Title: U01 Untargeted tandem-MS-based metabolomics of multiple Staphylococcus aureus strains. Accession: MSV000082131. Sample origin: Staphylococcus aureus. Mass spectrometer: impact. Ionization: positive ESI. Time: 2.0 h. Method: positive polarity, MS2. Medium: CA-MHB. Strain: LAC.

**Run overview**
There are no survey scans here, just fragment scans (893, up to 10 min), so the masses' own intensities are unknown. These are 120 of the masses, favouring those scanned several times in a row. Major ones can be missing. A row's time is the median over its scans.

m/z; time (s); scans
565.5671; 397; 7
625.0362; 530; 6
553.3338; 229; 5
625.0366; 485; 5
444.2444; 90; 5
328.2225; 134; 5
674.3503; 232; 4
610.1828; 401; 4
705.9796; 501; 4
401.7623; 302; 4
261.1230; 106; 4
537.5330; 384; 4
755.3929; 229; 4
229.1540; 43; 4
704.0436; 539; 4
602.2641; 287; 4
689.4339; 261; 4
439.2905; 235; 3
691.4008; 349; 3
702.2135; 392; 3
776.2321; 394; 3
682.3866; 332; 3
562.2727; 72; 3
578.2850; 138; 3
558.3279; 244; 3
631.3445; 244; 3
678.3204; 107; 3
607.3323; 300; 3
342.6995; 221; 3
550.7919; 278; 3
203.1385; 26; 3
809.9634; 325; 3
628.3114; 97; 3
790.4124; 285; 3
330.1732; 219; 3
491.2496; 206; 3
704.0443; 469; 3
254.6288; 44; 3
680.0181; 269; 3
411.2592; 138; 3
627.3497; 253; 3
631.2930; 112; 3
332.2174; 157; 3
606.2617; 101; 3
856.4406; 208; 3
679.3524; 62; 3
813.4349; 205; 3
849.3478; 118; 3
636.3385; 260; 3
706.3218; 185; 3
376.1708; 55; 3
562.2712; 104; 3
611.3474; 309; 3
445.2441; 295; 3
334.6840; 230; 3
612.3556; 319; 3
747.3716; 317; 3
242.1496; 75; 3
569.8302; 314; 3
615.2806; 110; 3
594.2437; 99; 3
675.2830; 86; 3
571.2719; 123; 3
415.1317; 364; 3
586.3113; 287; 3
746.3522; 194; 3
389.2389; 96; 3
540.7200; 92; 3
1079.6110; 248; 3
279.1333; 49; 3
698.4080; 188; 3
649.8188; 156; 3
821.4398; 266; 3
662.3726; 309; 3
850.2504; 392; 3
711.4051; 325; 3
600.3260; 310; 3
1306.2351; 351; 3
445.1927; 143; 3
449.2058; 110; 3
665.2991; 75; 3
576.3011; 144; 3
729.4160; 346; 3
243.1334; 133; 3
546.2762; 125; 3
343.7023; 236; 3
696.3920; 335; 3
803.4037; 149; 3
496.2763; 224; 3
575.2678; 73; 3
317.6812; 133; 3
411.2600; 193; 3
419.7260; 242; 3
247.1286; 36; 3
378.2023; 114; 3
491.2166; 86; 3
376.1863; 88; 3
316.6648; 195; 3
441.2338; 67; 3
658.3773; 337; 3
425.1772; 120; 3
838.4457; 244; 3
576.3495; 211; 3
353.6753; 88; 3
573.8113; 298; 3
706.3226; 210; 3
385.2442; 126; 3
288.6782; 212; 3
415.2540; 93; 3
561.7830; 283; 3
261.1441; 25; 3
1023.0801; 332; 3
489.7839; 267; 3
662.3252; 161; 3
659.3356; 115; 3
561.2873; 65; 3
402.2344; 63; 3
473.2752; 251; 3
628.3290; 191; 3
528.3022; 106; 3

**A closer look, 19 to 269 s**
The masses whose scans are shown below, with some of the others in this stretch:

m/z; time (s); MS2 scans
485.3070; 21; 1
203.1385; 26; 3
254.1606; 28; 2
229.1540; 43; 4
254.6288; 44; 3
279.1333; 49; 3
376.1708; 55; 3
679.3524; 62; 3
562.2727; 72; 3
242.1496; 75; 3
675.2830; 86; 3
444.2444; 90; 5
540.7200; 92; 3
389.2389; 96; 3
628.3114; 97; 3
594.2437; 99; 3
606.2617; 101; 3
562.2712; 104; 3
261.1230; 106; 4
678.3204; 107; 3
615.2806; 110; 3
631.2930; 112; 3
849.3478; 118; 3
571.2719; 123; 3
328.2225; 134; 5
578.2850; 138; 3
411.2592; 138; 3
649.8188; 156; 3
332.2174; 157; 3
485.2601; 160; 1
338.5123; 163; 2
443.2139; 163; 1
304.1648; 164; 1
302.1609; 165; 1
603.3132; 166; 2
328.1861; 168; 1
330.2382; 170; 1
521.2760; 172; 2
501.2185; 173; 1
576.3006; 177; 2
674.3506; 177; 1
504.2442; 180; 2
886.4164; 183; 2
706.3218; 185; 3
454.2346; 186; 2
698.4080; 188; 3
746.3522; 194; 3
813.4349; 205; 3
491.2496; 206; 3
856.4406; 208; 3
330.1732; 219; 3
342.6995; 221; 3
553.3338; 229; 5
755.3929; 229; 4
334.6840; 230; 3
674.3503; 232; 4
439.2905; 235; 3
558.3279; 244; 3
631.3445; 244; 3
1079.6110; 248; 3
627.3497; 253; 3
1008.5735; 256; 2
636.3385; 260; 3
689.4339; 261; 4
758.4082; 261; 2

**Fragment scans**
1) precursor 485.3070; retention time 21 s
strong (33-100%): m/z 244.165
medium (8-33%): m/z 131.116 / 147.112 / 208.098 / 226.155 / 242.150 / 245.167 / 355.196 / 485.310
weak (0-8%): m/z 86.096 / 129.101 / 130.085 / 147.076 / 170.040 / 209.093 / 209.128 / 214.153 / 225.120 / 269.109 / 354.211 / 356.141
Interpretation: Ion C22H41N6O6+, likely [M+H]+ of C22H40N6O6; structure open.
Annotated peaks: 86.096 C5H12N+; 129.101 C6H13N2O+; 130.085 C6H12NO2+; 131.116 C6H15N2O+; 147.112 C6H15N2O2+; 209.128 C11H17N2O2+; 226.155 C11H20N3O2+; 244.165 C11H22N3O3+; 354.211 C16H28N5O4+; 355.196 C16H27N4O5+; 485.310 C22H41N6O6+ (precursor)

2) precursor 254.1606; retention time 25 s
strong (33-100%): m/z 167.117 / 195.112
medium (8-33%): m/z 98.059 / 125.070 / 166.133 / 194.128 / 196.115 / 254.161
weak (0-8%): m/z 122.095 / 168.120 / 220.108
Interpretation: [M+H]+ of C11H19N5O2; a weak lead is Verpacamide A, NC(N)=NCCCC1NC(=O)C2CCCN2C1=O or something close to it.
Annotated peaks: 98.059 C5H8NO+; 122.095 C8H12N+; 125.070 C6H9N2O+; 166.133 C9H16N3+; 167.117 C9H15N2O+; 194.128 C10H16N3O+; 195.112 C10H15N2O2+; 254.161 C11H20N5O2+ (precursor)

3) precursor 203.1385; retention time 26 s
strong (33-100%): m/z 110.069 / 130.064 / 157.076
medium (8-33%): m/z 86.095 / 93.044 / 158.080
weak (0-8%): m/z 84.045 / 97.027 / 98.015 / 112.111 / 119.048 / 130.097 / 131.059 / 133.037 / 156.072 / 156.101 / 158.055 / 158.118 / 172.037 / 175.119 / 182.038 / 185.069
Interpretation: Ion formula probably C9H19N2O3+. A better scan would help confirm this.

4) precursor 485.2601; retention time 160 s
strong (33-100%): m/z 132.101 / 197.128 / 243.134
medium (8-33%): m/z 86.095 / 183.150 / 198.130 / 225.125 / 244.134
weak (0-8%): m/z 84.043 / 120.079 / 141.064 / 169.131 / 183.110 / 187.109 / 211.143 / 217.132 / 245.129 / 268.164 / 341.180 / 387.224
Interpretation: The ion is C22H37N4O8+. A better scan would help confirm this.
Annotated peaks: 84.043 C4H6NO+; 86.095 C5H12N+; 120.079 C8H10N+; 132.101 C6H14NO2+; 141.064 C6H9N2O2+; 197.128 C10H17N2O2+; 217.132 C13H17N2O+; 225.125 C16H17O+; 243.134 C11H19N2O4+; 341.180 C15H25N4O5+; 387.224 C17H31N4O6+

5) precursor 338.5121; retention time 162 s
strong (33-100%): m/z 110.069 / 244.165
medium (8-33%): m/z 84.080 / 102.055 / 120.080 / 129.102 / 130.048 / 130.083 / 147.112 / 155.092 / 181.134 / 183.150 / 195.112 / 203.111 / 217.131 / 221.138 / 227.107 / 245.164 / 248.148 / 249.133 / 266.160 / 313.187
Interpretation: By mass alone: 102.055 C4H8NO2+, 84.080 C5H10N+. Commonly read as 84.080 (lysine or pipecolate immonium), though other structures fit.

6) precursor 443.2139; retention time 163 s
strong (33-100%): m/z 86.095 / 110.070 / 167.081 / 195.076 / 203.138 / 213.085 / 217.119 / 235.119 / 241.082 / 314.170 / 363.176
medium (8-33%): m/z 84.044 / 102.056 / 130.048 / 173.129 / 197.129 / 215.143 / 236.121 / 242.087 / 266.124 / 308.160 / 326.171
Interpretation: Ion formula probably C19H31N4O8+.
Annotated peaks: 84.044 C4H6NO+; 86.095 C5H12N+; 110.070 C5H8N3+; 167.081 C8H11N2O2+; 195.076 C9H11N2O3+; 203.138 C9H19N2O3+; 213.085 C9H13N2O4+; 215.143 C15H19O+; 241.082 C10H13N2O5+; 266.124 C10H20NO7+; 308.160 C15H22N3O4+; 314.170 C14H24N3O5+; 326.171 C15H24N3O5+; 363.176 C15H27N2O8+

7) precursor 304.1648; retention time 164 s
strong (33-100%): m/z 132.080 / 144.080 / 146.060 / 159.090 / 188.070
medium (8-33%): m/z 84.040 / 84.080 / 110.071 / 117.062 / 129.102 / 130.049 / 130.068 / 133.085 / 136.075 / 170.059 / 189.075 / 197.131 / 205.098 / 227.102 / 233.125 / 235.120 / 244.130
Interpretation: [M+H]+ of C16H21N3O3; probably Val-trp, CC(C)C(N)C(=O)NC(Cc1c[nH]c2ccccc12)C(=O)O or a near isomer. Likely class: Carboxylic acids and derivatives.
Annotated peaks: 84.080 C5H10N+; 110.071 C5H8N3+; 129.102 C6H13N2O+; 130.049 C5H8NO3+; 132.080 C9H10N+; 136.075 C8H10NO+; 144.080 C10H10N+; 146.060 C9H8NO+; 159.090 C10H11N2+; 170.059 C11H8NO+; 188.070 C11H10NO2+; 197.131 C15H17+; 233.125 C13H17N2O2+; 244.130 C15H18NO2+
Possible structures for C16H21N3O3 [M+H]+ (probability): 26% Val-trp, CC(C)C(N)C(=O)NC(Cc1c[nH]c2ccccc12)C(=O)O; 5% 2-(2-aminopentanoylamino)-3-(1H-indol-3-yl)propanoic acid, CCCC(N)C(=O)NC(Cc1c[nH]c2ccccc12)C(=O)O; 4% tryptophylvaline, CC(C)C(NC(=O)C(N)Cc1c[nH]c2ccccc12)C(=O)O; 65% something else

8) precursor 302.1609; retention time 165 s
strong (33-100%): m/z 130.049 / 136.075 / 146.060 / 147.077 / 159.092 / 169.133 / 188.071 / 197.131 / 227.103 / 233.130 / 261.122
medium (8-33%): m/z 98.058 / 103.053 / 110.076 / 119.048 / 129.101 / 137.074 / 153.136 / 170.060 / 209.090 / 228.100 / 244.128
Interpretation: By mass alone: 130.049 C5H8NO3+.

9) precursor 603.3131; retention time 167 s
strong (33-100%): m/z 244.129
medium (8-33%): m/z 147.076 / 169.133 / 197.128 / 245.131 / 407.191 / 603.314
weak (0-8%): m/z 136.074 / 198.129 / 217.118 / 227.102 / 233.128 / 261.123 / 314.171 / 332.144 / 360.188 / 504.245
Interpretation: [M+H]+ of C29H42N6O8; probably CC(C)C(N)C(=O)N1CCCC1C(=O)NC(Cc1ccc(O)cc1)C(=O)N1CCCC1C(=O)NC(CCC(N)=O)C(=O)O or a near isomer. Likely class: Polypeptides.
Annotated peaks: 136.074 C8H10NO+; 147.076 C5H11N2O3+; 169.133 C9H17N2O+; 197.128 C10H17N2O2+; 233.128 C13H17N2O2+; 244.129 C10H18N3O4+; 261.123 C14H17N2O3+; 332.144 C13H22N3O7+; 504.245 C24H34N5O7+; 603.314 C29H43N6O8+ (precursor)

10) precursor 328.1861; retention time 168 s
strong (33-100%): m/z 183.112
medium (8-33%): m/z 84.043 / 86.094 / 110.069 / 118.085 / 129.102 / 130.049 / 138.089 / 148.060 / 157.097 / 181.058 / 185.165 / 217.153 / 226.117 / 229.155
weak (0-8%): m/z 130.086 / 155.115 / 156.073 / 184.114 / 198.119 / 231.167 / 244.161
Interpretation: Ion formula probably C15H26N3O5+.
Annotated peaks: 84.043 C4H6NO+; 118.085 C5H12NO2+; 129.102 C6H13N2O+; 130.049 C5H8NO3+; 130.086 C6H12NO2+; 138.089 C8H12NO+; 148.060 C5H10NO4+; 157.097 C7H13N2O2+; 183.112 C9H15N2O2+; 185.165 C10H21N2O+; 217.153 C10H21N2O3+; 226.117 C10H16N3O3+

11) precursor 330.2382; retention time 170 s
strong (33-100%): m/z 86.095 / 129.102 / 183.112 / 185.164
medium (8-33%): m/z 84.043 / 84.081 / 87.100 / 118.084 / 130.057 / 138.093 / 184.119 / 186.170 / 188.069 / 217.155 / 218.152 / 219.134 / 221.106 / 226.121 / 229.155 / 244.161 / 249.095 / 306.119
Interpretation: Ion formula probably C16H32N3O4+.
Annotated peaks: 84.043 C4H6NO+; 84.081 C5H10N+; 86.095 C5H12N+; 118.084 C5H12NO2+; 129.102 C6H13N2O+; 183.112 C9H15N2O2+; 185.164 C10H21N2O+; 217.155 C10H21N2O3+; 218.152 C14H20NO+; 219.134 C9H19N2O4+; 229.155 C11H21N2O3+
Possible structures for C16H31N3O4 [M+H]+ (probability): 18% Leu-Val-Val, CC(C)CC(N)C(=O)NC(C(=O)NC(C(=O)O)C(C)C)C(C)C; 10% Ile-Val-Val, CCC(C)C(N)C(=O)NC(C(=O)NC(C(=O)O)C(C)C)C(C)C; 5% Val-Ile-Val, CCC(C)C(NC(=O)C(N)C(C)C)C(=O)NC(C(=O)O)C(C)C; 67% something else

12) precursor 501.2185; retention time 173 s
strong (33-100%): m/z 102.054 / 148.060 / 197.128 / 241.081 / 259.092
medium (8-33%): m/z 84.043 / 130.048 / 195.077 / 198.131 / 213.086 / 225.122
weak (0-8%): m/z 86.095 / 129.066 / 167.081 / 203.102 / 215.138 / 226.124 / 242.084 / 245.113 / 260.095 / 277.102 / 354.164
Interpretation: Ion C21H33N4O10+, likely [M+H]+ of C21H32N4O10; structure open. Likely class: Polypeptides.
Annotated peaks: 84.043 C4H6NO+; 86.095 C5H12N+; 102.054 C4H8NO2+; 129.066 C5H9N2O2+; 148.060 C5H10NO4+; 167.081 C8H11N2O2+; 195.077 C9H11N2O3+; 197.128 C10H17N2O2+; 203.102 C8H15N2O4+; 213.086 C9H13N2O4+; 215.138 C10H19N2O3+; 225.122 C11H17N2O3+; 241.081 C10H13N2O5+; 259.092 C10H15N2O6+; 277.102 C10H17N2O7+; 354.164 C16H24N3O6+
Possible structures for C21H32N4O10 [M+H]+ (probability): 8% CC(C)CC(NC(=O)C1CCC(=O)N1)C(=O)NC(CCC(=O)O)C(=O)NC(CCC(=O)O)C(=O)O (in silico); 7% CCC(C)C(NC(=O)C1CCC(=O)N1)C(=O)NC(CCC(=O)O)C(=O)NC(CCC(=O)O)C(=O)O (in silico); 85% something else

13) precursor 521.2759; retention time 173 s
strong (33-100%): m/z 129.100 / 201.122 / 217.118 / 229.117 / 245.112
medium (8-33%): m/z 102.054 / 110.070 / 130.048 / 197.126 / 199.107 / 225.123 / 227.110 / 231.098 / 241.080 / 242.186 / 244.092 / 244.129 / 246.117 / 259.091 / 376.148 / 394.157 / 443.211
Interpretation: By mass alone: 102.054 C4H8NO2+.

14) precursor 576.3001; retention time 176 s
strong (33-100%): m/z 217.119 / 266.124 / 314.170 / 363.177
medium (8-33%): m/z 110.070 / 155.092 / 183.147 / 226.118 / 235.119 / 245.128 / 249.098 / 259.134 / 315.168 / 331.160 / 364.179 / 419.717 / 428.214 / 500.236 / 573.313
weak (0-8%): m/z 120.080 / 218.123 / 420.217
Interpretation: By mass alone: 120.080 C8H10N+.

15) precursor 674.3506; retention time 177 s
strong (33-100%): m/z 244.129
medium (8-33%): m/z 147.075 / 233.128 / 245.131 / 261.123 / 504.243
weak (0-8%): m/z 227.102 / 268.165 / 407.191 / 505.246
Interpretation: [M+H]+ of C32H47N7O9; a weak lead is CC(N)C(=O)NC(C(=O)N1CCCC1C(=O)NC(Cc1ccc(O)cc1)C(=O)N1CCCC1C(=O)NC(CCC(N)=O)C(=O)O)C(C)C or something close to it.
Annotated peaks: 147.075 C5H11N2O3+; 233.128 C13H17N2O2+; 261.123 C14H17N2O3+; 268.165 C13H22N3O3+

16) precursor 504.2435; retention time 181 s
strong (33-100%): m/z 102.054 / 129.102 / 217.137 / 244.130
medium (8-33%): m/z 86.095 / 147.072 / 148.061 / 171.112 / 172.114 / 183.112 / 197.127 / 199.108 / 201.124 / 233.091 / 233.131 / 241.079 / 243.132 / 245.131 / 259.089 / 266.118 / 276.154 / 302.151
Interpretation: Ion formula probably C24H34N5O7+. The call may need more than this one scan.
Annotated peaks: 86.095 C5H12N+; 102.054 C4H8NO2+; 129.102 C6H13N2O+; 148.061 C6H6N5+; 171.112 C8H15N2O2+; 183.112 C9H15N2O2+; 197.127 C10H17N2O2+; 199.108 C9H15N2O3+; 201.124 C9H17N2O3+; 233.091 C12H13N2O3+; 233.131 C18H17+; 243.132 C11H19N2O4+; 266.118 C17H16NO2+; 276.154 C11H22N3O5+; 302.151 C21H20NO+

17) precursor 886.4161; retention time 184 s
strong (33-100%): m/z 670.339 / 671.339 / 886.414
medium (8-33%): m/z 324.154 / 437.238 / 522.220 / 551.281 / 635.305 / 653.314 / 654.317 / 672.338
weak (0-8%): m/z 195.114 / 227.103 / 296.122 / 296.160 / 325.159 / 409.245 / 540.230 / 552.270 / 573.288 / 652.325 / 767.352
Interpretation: Ion C37H60N9O16+, likely [M+H]+ of C37H59N9O16; structure open.
Annotated peaks: 767.352 C33H51N8O13+; 886.414 C37H60N9O16+ (precursor)

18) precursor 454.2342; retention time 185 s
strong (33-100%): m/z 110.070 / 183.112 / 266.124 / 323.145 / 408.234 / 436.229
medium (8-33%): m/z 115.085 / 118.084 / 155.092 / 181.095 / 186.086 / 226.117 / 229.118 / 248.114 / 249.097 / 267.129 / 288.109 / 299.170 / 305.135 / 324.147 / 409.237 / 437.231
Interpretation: By mass alone: 118.084 C5H12NO2+, 115.085 C5H11N2O+.

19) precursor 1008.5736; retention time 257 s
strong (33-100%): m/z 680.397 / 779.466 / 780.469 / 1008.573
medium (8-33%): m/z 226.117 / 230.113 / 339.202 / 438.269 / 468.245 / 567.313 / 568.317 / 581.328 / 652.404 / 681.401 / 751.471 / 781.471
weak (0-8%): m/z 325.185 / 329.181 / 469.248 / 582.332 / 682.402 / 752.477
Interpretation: [M+H]+ of C46H77N11O14; a weak lead is CCC(C)C(NC(=O)C(CCC(=O)O)NC(=O)C(CC(C)C)NC(=O)C(CCC(N)=O)NC(=O)C1CCCN1C(=O)C(N)C(C)C)C(=O)NC(C(=O)N1CCCC1C(=O)NC(CC(N)=O)C(=O)O)C(C)C or something close to it.
Annotated peaks: 226.117 C10H16N3O3+; 1008.573 C46H78N11O14+ (precursor)

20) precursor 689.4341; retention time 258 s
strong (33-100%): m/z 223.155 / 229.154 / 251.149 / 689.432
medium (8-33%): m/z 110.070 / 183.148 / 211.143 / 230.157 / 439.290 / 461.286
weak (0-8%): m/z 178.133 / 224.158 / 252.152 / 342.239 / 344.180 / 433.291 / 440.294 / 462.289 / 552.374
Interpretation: [M+H]+ of C34H56N8O7; a weak lead is CC(C)CC(NC(=O)C1CCCN1C(=O)C(CC(C)C)NC(=O)C1CCCN1C(=O)C(CC(C)C)NC(=O)C(N)Cc1cnc[nH]1)C(=O)O or something close to it.
Annotated peaks: 110.070 C5H8N3+; 178.133 C10H16N3+; 183.148 C10H19N2O+; 211.143 C11H19N2O2+; 223.155 C11H19N4O+; 229.154 C11H21N2O3+; 689.432 C34H57N8O7+ (precursor)
Possible structures for C34H56N8O7 [M+H]+ (probability): 31% CC(C)CC(NC(=O)C1CCCN1C(=O)C(CC(C)C)NC(=O)C1CCCN1C(=O)C(CC(C)C)NC(=O)C(N)Cc1cnc[nH]1)C(=O)O; 4% CC(C)CC(N)C(=O)NC(Cc1cnc[nH]1)C(=O)NC(CC(C)C)C(=O)N1CCCC1C(=O)NC(CC(C)C)C(=O)N1CCCC1C(=O)O; 65% something else

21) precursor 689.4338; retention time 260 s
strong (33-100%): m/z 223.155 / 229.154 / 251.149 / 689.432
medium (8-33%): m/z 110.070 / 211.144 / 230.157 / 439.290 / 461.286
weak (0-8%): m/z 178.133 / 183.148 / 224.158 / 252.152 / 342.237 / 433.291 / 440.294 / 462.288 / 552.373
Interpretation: [M+H]+ of C34H56N8O7; a weak lead is CC(C)CC(NC(=O)C1CCCN1C(=O)C(CC(C)C)NC(=O)C1CCCN1C(=O)C(CC(C)C)NC(=O)C(N)Cc1cnc[nH]1)C(=O)O or something close to it.
Annotated peaks: 110.070 C5H8N3+; 183.148 C10H19N2O+; 211.144 C11H19N2O2+; 223.155 C11H19N4O+; 229.154 C11H21N2O3+; 689.432 C34H57N8O7+ (precursor)
Possible structures for C34H56N8O7 [M+H]+ (probability): 31% CC(C)CC(NC(=O)C1CCCN1C(=O)C(CC(C)C)NC(=O)C1CCCN1C(=O)C(CC(C)C)NC(=O)C(N)Cc1cnc[nH]1)C(=O)O; 4% CC(C)CC(N)C(=O)NC(Cc1cnc[nH]1)C(=O)NC(CC(C)C)C(=O)N1CCCC1C(=O)NC(CC(C)C)C(=O)N1CCCC1C(=O)O; 65% something else

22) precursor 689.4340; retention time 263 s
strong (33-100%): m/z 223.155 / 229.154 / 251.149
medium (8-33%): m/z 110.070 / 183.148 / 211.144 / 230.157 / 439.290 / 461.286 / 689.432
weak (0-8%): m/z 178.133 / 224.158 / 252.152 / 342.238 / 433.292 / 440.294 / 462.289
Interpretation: [M+H]+ of C34H56N8O7; a weak lead is CC(C)CC(NC(=O)C1CCCN1C(=O)C(CC(C)C)NC(=O)C1CCCN1C(=O)C(CC(C)C)NC(=O)C(N)Cc1cnc[nH]1)C(=O)O or something close to it.
Annotated peaks: 110.070 C5H8N3+; 178.133 C10H16N3+; 183.148 C10H19N2O+; 211.144 C11H19N2O2+; 223.155 C11H19N4O+; 229.154 C11H21N2O3+; 689.432 C34H57N8O7+ (precursor)
Possible structures for C34H56N8O7 [M+H]+ (probability): 31% CC(C)CC(NC(=O)C1CCCN1C(=O)C(CC(C)C)NC(=O)C1CCCN1C(=O)C(CC(C)C)NC(=O)C(N)Cc1cnc[nH]1)C(=O)O; 4% CC(C)CC(N)C(=O)NC(Cc1cnc[nH]1)C(=O)NC(CC(C)C)C(=O)N1CCCC1C(=O)NC(CC(C)C)C(=O)N1CCCC1C(=O)O; 65% something else

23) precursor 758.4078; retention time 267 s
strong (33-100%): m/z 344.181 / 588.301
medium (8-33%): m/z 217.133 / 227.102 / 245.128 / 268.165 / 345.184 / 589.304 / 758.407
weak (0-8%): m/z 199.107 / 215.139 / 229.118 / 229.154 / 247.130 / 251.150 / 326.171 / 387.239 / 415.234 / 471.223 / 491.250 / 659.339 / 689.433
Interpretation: Ion C37H56N7O10+, likely [M+H]+ of C37H55N7O10; structure open. Likely class: Carboxylic acids and derivatives.
Annotated peaks: 199.107 C9H15N2O3+; 215.139 C10H19N2O3+; 217.133 C13H17N2O+; 229.154 C11H21N2O3+; 245.128 C14H17N2O2+; 268.165 C13H22N3O3+; 758.407 C37H56N7O10+ (precursor)
Possible structures for C37H55N7O10 [M+H]+ (probability): 22% CC(NC(=O)C(N)C(C)C)C(=O)N1CCCC1C(=O)NC(Cc1ccccc1)C(=O)N1CCCC1C(=O)NC(CCC(=O)O)C(=O)NC(C(=O)O)C(C)C (in silico); 78% something else

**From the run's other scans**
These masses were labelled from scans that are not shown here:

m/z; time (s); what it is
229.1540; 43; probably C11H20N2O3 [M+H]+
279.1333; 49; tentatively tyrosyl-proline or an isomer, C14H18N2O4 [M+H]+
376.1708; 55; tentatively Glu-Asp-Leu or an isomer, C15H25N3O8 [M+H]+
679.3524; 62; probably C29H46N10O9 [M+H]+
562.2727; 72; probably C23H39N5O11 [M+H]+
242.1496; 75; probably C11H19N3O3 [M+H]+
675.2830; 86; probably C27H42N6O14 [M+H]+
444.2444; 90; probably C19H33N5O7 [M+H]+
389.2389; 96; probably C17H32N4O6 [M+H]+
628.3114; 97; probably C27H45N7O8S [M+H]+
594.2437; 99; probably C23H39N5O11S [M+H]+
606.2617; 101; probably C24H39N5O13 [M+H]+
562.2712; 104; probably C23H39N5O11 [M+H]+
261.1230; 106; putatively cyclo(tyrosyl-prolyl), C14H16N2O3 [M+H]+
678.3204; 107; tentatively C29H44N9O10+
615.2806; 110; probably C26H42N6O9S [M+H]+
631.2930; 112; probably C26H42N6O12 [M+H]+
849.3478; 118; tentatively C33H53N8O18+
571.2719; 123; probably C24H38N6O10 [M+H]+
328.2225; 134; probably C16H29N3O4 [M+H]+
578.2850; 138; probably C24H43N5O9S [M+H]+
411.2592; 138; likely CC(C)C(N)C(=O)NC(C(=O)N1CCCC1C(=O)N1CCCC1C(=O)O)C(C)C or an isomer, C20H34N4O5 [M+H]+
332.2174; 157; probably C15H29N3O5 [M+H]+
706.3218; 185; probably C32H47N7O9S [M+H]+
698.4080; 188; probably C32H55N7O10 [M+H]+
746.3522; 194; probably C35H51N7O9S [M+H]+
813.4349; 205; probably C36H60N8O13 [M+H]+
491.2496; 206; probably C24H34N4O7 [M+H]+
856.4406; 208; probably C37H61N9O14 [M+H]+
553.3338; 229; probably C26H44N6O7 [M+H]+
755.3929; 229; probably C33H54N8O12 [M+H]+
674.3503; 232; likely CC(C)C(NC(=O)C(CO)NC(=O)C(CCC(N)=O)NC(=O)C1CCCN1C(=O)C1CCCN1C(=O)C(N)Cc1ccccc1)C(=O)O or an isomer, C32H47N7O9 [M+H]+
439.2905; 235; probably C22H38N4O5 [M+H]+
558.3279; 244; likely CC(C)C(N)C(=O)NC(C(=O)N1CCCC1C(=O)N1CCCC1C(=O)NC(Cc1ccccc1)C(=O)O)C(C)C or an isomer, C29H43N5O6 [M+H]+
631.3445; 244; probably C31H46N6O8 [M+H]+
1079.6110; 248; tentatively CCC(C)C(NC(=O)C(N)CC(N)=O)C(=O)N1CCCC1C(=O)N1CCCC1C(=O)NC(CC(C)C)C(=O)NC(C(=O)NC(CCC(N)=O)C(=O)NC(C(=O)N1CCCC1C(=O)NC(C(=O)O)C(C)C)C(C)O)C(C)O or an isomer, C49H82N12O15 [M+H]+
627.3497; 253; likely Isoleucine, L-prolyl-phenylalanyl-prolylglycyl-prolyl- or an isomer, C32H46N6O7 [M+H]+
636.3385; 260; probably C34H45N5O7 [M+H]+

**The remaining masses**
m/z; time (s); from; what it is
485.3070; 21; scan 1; probably C22H40N6O6 [M+H]+
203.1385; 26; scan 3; tentatively C9H19N2O3+
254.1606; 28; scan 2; tentatively Verpacamide A or an isomer, C11H19N5O2 [M+H]+
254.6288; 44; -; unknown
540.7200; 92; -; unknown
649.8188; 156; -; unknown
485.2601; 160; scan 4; probably C22H37N4O8+
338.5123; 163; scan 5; unknown
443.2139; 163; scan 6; tentatively C19H31N4O8+
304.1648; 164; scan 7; likely Val-trp or an isomer, C16H21N3O3 [M+H]+
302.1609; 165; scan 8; unknown
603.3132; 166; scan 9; likely CC(C)C(N)C(=O)N1CCCC1C(=O)NC(Cc1ccc(O)cc1)C(=O)N1CCCC1C(=O)NC(CCC(N)=O)C(=O)O or an isomer, C29H42N6O8 [M+H]+
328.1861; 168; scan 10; tentatively C15H26N3O5+
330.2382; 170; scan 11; tentatively C16H32N3O4+
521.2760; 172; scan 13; unknown
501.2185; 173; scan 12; probably C21H32N4O10 [M+H]+
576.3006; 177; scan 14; unknown
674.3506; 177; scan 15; tentatively CC(N)C(=O)NC(C(=O)N1CCCC1C(=O)NC(Cc1ccc(O)cc1)C(=O)N1CCCC1C(=O)NC(CCC(N)=O)C(=O)O)C(C)C or an isomer, C32H47N7O9 [M+H]+
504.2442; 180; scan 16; tentatively C24H34N5O7+
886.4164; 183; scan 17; probably C37H59N9O16 [M+H]+
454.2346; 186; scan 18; unknown
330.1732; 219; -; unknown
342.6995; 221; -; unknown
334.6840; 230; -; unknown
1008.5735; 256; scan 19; tentatively CCC(C)C(NC(=O)C(CCC(=O)O)NC(=O)C(CC(C)C)NC(=O)C(CCC(N)=O)NC(=O)C1CCCN1C(=O)C(N)C(C)C)C(=O)NC(C(=O)N1CCCC1C(=O)NC(CC(N)=O)C(=O)O)C(C)C or an isomer, C46H77N11O14 [M+H]+
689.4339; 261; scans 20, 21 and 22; tentatively CC(C)CC(NC(=O)C1CCCN1C(=O)C(CC(C)C)NC(=O)C1CCCN1C(=O)C(CC(C)C)NC(=O)C(N)Cc1cnc[nH]1)C(=O)O or an isomer, C34H56N8O7 [M+H]+
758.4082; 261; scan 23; probably C37H55N7O10 [M+H]+